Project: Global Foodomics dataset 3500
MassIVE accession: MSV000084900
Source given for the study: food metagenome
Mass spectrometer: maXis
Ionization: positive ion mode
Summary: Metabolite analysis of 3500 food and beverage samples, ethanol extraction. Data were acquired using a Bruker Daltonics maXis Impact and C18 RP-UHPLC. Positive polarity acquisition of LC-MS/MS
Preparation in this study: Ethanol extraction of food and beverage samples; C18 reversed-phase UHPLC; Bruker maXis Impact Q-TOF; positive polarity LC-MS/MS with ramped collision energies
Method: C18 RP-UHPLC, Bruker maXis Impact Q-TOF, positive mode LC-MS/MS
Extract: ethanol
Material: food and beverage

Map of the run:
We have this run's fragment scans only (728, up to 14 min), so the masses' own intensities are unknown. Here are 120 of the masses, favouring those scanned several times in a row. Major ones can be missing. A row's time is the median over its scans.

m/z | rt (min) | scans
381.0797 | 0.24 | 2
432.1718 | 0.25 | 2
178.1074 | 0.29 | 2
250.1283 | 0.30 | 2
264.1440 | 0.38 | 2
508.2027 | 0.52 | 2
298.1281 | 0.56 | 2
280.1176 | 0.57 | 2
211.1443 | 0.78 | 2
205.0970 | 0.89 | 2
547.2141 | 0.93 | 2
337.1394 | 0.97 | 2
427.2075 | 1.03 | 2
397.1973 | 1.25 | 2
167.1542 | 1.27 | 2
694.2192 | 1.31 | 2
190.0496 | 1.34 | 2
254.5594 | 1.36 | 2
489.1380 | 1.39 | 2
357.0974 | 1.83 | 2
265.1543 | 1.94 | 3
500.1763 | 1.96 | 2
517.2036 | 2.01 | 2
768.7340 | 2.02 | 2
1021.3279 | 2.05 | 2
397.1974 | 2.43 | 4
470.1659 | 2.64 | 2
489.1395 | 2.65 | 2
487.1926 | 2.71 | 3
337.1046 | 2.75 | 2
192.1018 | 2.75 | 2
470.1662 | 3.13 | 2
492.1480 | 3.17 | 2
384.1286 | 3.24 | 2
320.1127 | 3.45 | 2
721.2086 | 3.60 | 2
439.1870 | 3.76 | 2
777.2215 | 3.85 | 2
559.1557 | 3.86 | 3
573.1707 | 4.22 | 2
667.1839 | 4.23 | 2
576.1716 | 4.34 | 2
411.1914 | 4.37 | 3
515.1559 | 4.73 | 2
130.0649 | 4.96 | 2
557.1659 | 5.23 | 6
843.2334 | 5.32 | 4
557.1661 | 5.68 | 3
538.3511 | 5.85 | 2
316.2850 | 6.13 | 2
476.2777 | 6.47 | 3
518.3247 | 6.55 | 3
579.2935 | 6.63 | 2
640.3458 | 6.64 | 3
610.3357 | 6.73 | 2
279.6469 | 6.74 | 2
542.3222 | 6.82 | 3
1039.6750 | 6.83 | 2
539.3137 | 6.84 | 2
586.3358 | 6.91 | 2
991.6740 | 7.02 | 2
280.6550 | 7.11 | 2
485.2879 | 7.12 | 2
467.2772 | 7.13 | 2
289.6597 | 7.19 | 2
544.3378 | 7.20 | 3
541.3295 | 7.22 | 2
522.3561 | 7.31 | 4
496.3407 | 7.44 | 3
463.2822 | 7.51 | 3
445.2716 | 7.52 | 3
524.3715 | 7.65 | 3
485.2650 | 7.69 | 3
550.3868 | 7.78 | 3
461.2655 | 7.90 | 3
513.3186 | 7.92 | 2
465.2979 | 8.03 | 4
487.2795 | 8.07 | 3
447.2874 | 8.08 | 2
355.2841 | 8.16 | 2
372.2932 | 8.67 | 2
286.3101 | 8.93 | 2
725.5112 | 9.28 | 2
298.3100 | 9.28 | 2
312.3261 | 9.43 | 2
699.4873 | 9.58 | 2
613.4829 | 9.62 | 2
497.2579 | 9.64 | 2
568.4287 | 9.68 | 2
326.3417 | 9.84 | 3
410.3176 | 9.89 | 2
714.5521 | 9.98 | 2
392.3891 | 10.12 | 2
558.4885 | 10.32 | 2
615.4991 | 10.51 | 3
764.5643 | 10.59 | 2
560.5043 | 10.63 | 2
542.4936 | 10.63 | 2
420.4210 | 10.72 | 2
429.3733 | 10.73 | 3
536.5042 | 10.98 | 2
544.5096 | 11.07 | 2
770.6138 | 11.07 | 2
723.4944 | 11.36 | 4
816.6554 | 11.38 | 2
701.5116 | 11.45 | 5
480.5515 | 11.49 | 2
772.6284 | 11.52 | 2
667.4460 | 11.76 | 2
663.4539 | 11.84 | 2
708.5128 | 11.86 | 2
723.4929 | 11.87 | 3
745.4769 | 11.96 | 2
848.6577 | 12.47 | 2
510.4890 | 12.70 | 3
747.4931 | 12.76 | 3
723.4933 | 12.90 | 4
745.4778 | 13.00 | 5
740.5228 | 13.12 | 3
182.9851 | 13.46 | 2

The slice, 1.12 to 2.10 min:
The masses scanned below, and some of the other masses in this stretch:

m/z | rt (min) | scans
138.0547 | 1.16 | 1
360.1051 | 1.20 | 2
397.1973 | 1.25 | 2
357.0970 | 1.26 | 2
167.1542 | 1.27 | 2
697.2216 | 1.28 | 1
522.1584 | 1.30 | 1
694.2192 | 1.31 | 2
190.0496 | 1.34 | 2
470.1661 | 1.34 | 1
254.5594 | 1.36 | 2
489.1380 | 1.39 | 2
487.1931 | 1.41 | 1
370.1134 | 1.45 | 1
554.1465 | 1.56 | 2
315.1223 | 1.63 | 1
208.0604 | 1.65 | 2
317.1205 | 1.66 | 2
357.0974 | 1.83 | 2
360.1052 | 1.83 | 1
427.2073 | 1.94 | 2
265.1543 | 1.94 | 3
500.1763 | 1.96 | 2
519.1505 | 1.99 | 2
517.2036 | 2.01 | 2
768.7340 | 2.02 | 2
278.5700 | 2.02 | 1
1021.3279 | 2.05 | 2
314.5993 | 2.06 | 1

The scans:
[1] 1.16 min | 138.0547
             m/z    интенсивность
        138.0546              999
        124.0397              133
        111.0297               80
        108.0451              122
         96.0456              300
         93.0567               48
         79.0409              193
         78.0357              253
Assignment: Losses from the precursor: CH2O to 108.0451. Assigned ions: 124.0397 C6H6NO2+, 108.0451 C6H6NO+. The ion is C7H8NO2+.

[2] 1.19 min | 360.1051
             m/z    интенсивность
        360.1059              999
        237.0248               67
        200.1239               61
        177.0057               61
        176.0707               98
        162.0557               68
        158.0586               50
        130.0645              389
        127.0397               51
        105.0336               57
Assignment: Ion formula probably C16H19NNaO7+. Another ion of the same compound would help confirm this. Confidence 0.81.

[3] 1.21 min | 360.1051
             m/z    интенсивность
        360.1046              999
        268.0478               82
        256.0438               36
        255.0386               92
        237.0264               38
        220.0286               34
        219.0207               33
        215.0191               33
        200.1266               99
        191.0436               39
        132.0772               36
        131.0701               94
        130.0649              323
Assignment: Ion formula probably C16H19NNaO7+. Another ion of the same compound would help confirm this. Confidence 0.83.

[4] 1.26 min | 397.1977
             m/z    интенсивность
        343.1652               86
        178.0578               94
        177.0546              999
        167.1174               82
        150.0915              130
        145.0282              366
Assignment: Level 3: related to the [M+H]+ ion of Feruloylputrescine, COc1cc(C=CC(=O)NCCCCN)ccc1O, with +C5H8O4 (+132.0423 Da). (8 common, 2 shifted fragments) Likely C19H28N2O7, observed as [M+H]+. The link is tentative.

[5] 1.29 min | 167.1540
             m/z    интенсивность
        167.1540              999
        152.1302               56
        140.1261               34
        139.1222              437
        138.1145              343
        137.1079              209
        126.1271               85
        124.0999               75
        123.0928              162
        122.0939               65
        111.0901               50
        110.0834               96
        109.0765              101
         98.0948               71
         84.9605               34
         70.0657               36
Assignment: Fragment formulas: 139.1222 C8H15N2+, 137.1079 C8H13N2+, 126.1271 C8H16N+, 109.0765 C6H9N2+, 70.0657 C4H8N+. The ion is C10H19N2+. Confidence 1.00.

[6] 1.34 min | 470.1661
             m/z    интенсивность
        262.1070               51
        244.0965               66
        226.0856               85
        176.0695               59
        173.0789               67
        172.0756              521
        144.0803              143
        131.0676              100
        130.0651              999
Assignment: Peaks explained: 262.1070 C14H16NO4+, 244.0965 C14H14NO3+, 226.0856 C14H12NO2+, 172.0756 C11H10NO+, 144.0803 C10H10N+, 130.0651 C9H8N+. Ion C21H28NO11+, likely [M+H]+ of C21H27NO11; structure open. Confidence 1.00.
Ranked candidates for C21H27NO11 [M+H]+: O=C(Cc1cn(C2OC(CO)C(O)C2O)c2ccccc12)OCC1OC(O)C(O)C(O)C1O (in silico) 9%; O=C(O)Cc1cn(C2OCC(O)C(O)C2OC2OC(CO)C(O)C(O)C2O)c2ccccc12 4%; O=C(Cc1cn(C2OC(CO)C(O)C2O)c2ccccc12)OC1OC(CO)C(O)C(O)C1O (in silico) 3%; not listed 84%

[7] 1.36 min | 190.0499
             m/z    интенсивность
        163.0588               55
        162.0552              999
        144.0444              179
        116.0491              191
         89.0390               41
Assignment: The precursor loses CO (carbon monoxide) to 162.0552, CH2O2 (formic acid (or H2O + CO)) to 144.0444. [M+H]+ of Kynurenic acid (C10H7NO3); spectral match. O=C(O)c1cc(=O)c2ccccc2[nH]1 Alternative with the same formula: 1-oxo-1,2-dihydroisoquinoline-3-carboxylic acid (O=C(O)c1cc2ccccc2c(=O)[nH]1). Belongs to Quinolines and derivatives.

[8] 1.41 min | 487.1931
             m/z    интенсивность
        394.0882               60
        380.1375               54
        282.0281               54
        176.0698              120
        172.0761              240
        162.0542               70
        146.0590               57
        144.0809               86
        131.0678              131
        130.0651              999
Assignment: Comes out with scan 6, and together they fit one molecule, C21H27NO11, as [M+H]+ there and [M+NH4]+ here. The ion is then C21H31N2O11+.

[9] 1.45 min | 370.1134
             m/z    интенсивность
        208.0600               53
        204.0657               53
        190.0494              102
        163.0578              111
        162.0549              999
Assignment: Ion C16H20NO9+, likely [M+H]+ of C16H19NO9; structure open. Confidence 0.95.

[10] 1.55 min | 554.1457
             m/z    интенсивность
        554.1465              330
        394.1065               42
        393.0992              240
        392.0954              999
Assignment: Ion formula probably C22H29NNaO14+. Confidence 0.79.

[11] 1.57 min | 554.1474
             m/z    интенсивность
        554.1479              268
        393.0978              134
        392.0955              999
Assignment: Losses from the precursor: C6H10O5 to 392.0955. Ion formula probably C22H29NNaO14+. This scan alone may not settle the call. Confidence 0.77.

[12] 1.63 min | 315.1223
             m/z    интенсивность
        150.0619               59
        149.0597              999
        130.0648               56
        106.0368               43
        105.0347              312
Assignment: [M+H]+ of C18H18O5, probably Diethylene glycol dibenzoate, O=C(OCCOCCOC(=O)c1ccccc1)c1ccccc1. This scan alone may not settle the call. Confidence 0.77.
Ranked candidates for C18H18O5 [M+H]+: Diethylene glycol dibenzoate, O=C(OCCOCCOC(=O)c1ccccc1)c1ccccc1 77%; not listed 23%

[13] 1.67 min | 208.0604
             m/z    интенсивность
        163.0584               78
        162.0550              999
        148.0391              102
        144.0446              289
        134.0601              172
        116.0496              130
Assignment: Assigned product ions: 162.0550 C9H8NO2+, 144.0446 C9H6NO+, 134.0601 C8H8NO+, 116.0496 C8H6N+. Ion C10H10NO4+, likely [M+H]+ of C10H9NO4; structure open. Confidence 1.00. Class: Indoles and derivatives.
Ranked candidates for C10H9NO4 [M+H]+: 2-(7-hydroxy-2-oxo-1,3-dihydroindol-3-yl)acetic acid, O=C(O)CC1C(=O)Nc2c(O)cccc21 14%; 2-(6-hydroxy-2-oxo-1,3-dihydroindol-3-yl)acetic acid, O=C(O)CC1C(=O)Nc2cc(O)ccc21 5%; 2-(5-hydroxy-2-oxo-1,3-dihydroindol-3-yl)acetic acid, O=C(O)CC1C(=O)Nc2ccc(O)cc21 (in silico) 3%; not listed 78%

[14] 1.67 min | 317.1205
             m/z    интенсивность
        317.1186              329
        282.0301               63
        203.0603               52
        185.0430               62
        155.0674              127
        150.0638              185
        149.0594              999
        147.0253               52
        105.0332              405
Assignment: Losses from the precursor: C6H10O5 to 155.0674. Tentative formulas, best first: C12H22NaO8+ 0.31. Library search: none.

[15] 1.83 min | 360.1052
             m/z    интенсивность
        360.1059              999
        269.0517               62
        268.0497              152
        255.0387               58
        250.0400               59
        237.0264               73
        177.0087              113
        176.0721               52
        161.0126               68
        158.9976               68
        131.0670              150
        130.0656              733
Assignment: Ion C16H19NNaO7+, likely [M+Na]+ of C16H19NO7; structure open. Another ion of the same compound would help confirm this. Confidence 0.82.

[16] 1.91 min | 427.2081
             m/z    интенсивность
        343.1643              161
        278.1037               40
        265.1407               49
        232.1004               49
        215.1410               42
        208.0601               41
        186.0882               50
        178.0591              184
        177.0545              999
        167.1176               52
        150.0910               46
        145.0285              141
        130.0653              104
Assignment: Fragment formulas: 343.1643 C19H23N2O4+, 177.0545 C10H9O3+. Ion C20H31N2O8+, likely [M+H]+ of C20H30N2O8; structure open. Confidence 0.92. Class: Cinnamic acids and derivatives.
Ranked candidates for C20H30N2O8 [M+H]+: COc1cc(C=CC(=O)NCCCCNCC(=O)C(O)C(O)C(O)CO)ccc1O (in silico) 21%; not listed 79%

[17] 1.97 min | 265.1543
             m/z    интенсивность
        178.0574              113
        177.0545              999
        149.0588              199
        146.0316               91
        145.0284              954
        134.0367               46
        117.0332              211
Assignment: Fragment formulas: 177.0545 C10H9O3+, 149.0588 C9H9O2+, 145.0284 C9H5O2+, 117.0332 C8H5O+. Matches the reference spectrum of Feruloylputrescine. Formula C14H20N2O3, ion [M+H]+, structure COc1cc(C=CC(=O)NCCCCN)ccc1O. Isomers are not excluded. Compound class: Phenylpropanoids and polyketides / Cinnamic acids and derivatives.

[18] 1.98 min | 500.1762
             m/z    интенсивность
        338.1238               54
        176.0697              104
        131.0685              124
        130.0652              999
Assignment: Fragments: 176.0697 C10H10NO2+, 130.0652 C9H8N+. Ion C22H30NO12+, likely [M+H]+ of C22H29NO12; structure open. Confidence 0.99.
Ranked candidates for C22H29NO12 [M+H]+: O=C(Cc1c[nH]c2ccccc12)OC1C(O)C(O)C(O)C(OC2OC(CO)C(O)C(O)C2O)C1O 20%; O=C(Cc1c[nH]c2ccccc12)OC1C(O)C(O)C(OC2OC(CO)C(O)C(O)C2O)C(O)C1O 5%; not listed 75%

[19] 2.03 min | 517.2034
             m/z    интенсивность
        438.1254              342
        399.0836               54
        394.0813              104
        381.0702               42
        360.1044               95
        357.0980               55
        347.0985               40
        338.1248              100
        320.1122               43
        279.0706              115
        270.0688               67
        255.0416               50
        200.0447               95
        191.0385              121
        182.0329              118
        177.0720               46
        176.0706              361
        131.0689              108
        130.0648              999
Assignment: Appears at about the same time as scan 18, and together they fit one molecule, C22H29NO12, as [M+H]+ there and [M+NH4]+ here. The ion is then C22H33N2O12+.
Ranked candidates for C22H29NO12 [M+NH4]+: O=C(Cc1c[nH]c2ccccc12)OC1C(O)C(O)C(O)C(OC2OC(CO)C(O)C(O)C2O)C1O 10%; O=C(Cc1c[nH]c2ccccc12)OC1C(O)C(O)C(OC2OC(CO)C(O)C(O)C2O)C(O)C1O 6%; not listed 84%

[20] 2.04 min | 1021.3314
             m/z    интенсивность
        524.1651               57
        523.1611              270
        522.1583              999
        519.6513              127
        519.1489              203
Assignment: Ion formula probably C44H58N2NaO24+. Another ion of the same compound would help confirm this. Some main peaks are unassigned, so the spectrum may be mixed.

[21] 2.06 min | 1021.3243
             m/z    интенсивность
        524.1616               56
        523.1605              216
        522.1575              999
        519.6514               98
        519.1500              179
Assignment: The ion is C44H58N2NaO24+. Another ion of the same compound would help confirm this. Some main peaks are unassigned, so the spectrum may be mixed.

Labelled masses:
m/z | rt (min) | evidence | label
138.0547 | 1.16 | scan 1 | probably C7H8NO2+
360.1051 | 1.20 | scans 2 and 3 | tentatively C16H19NNaO7+
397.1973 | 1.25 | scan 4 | probably C19H28N2O7 [M+H]+
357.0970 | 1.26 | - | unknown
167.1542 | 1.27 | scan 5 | C10H19N2+
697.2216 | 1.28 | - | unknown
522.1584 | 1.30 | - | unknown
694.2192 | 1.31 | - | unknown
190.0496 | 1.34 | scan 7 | putatively Kynurenic acid or an isomer, C10H7NO3 [M+H]+
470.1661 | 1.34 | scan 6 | probably C21H27NO11 [M+H]+
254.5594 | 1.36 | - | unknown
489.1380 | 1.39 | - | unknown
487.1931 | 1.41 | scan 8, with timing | probably [M+NH4]+ of the molecule that gives 470.1661 (C21H27NO11)
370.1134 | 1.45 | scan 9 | probably C16H19NO9 [M+H]+
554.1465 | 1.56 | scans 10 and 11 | tentatively C22H29NNaO14+
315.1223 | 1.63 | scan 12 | likely Diethylene glycol dibenzoate, C18H18O5 [M+H]+, usually a lab contaminant
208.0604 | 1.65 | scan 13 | probably C10H9NO4 [M+H]+
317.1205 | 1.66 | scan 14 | unknown
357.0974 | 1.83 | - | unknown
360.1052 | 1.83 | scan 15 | probably C16H19NO7 [M+Na]+
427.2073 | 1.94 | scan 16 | probably C20H30N2O8 [M+H]+
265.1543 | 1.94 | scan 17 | putatively Feruloylputrescine, C14H20N2O3 [M+H]+
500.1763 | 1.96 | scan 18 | probably C22H29NO12 [M+H]+
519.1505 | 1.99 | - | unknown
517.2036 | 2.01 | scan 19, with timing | probably [M+NH4]+ of the molecule that gives 500.1763 (C22H29NO12)
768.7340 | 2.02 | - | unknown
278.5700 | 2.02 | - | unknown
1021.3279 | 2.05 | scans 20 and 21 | tentatively C44H58N2NaO24+ (the spectrum may be mixed)
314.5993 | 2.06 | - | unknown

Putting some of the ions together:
- At 1.34 min, 2 masses probably come from one molecule, C21H27NO11: 470.1661 [M+H]+ and 487.1931 [M+NH4]+.
- At 1.96 min, 2 masses probably come from one molecule, C22H29NO12: 500.1763 [M+H]+ and 517.2036 [M+NH4]+.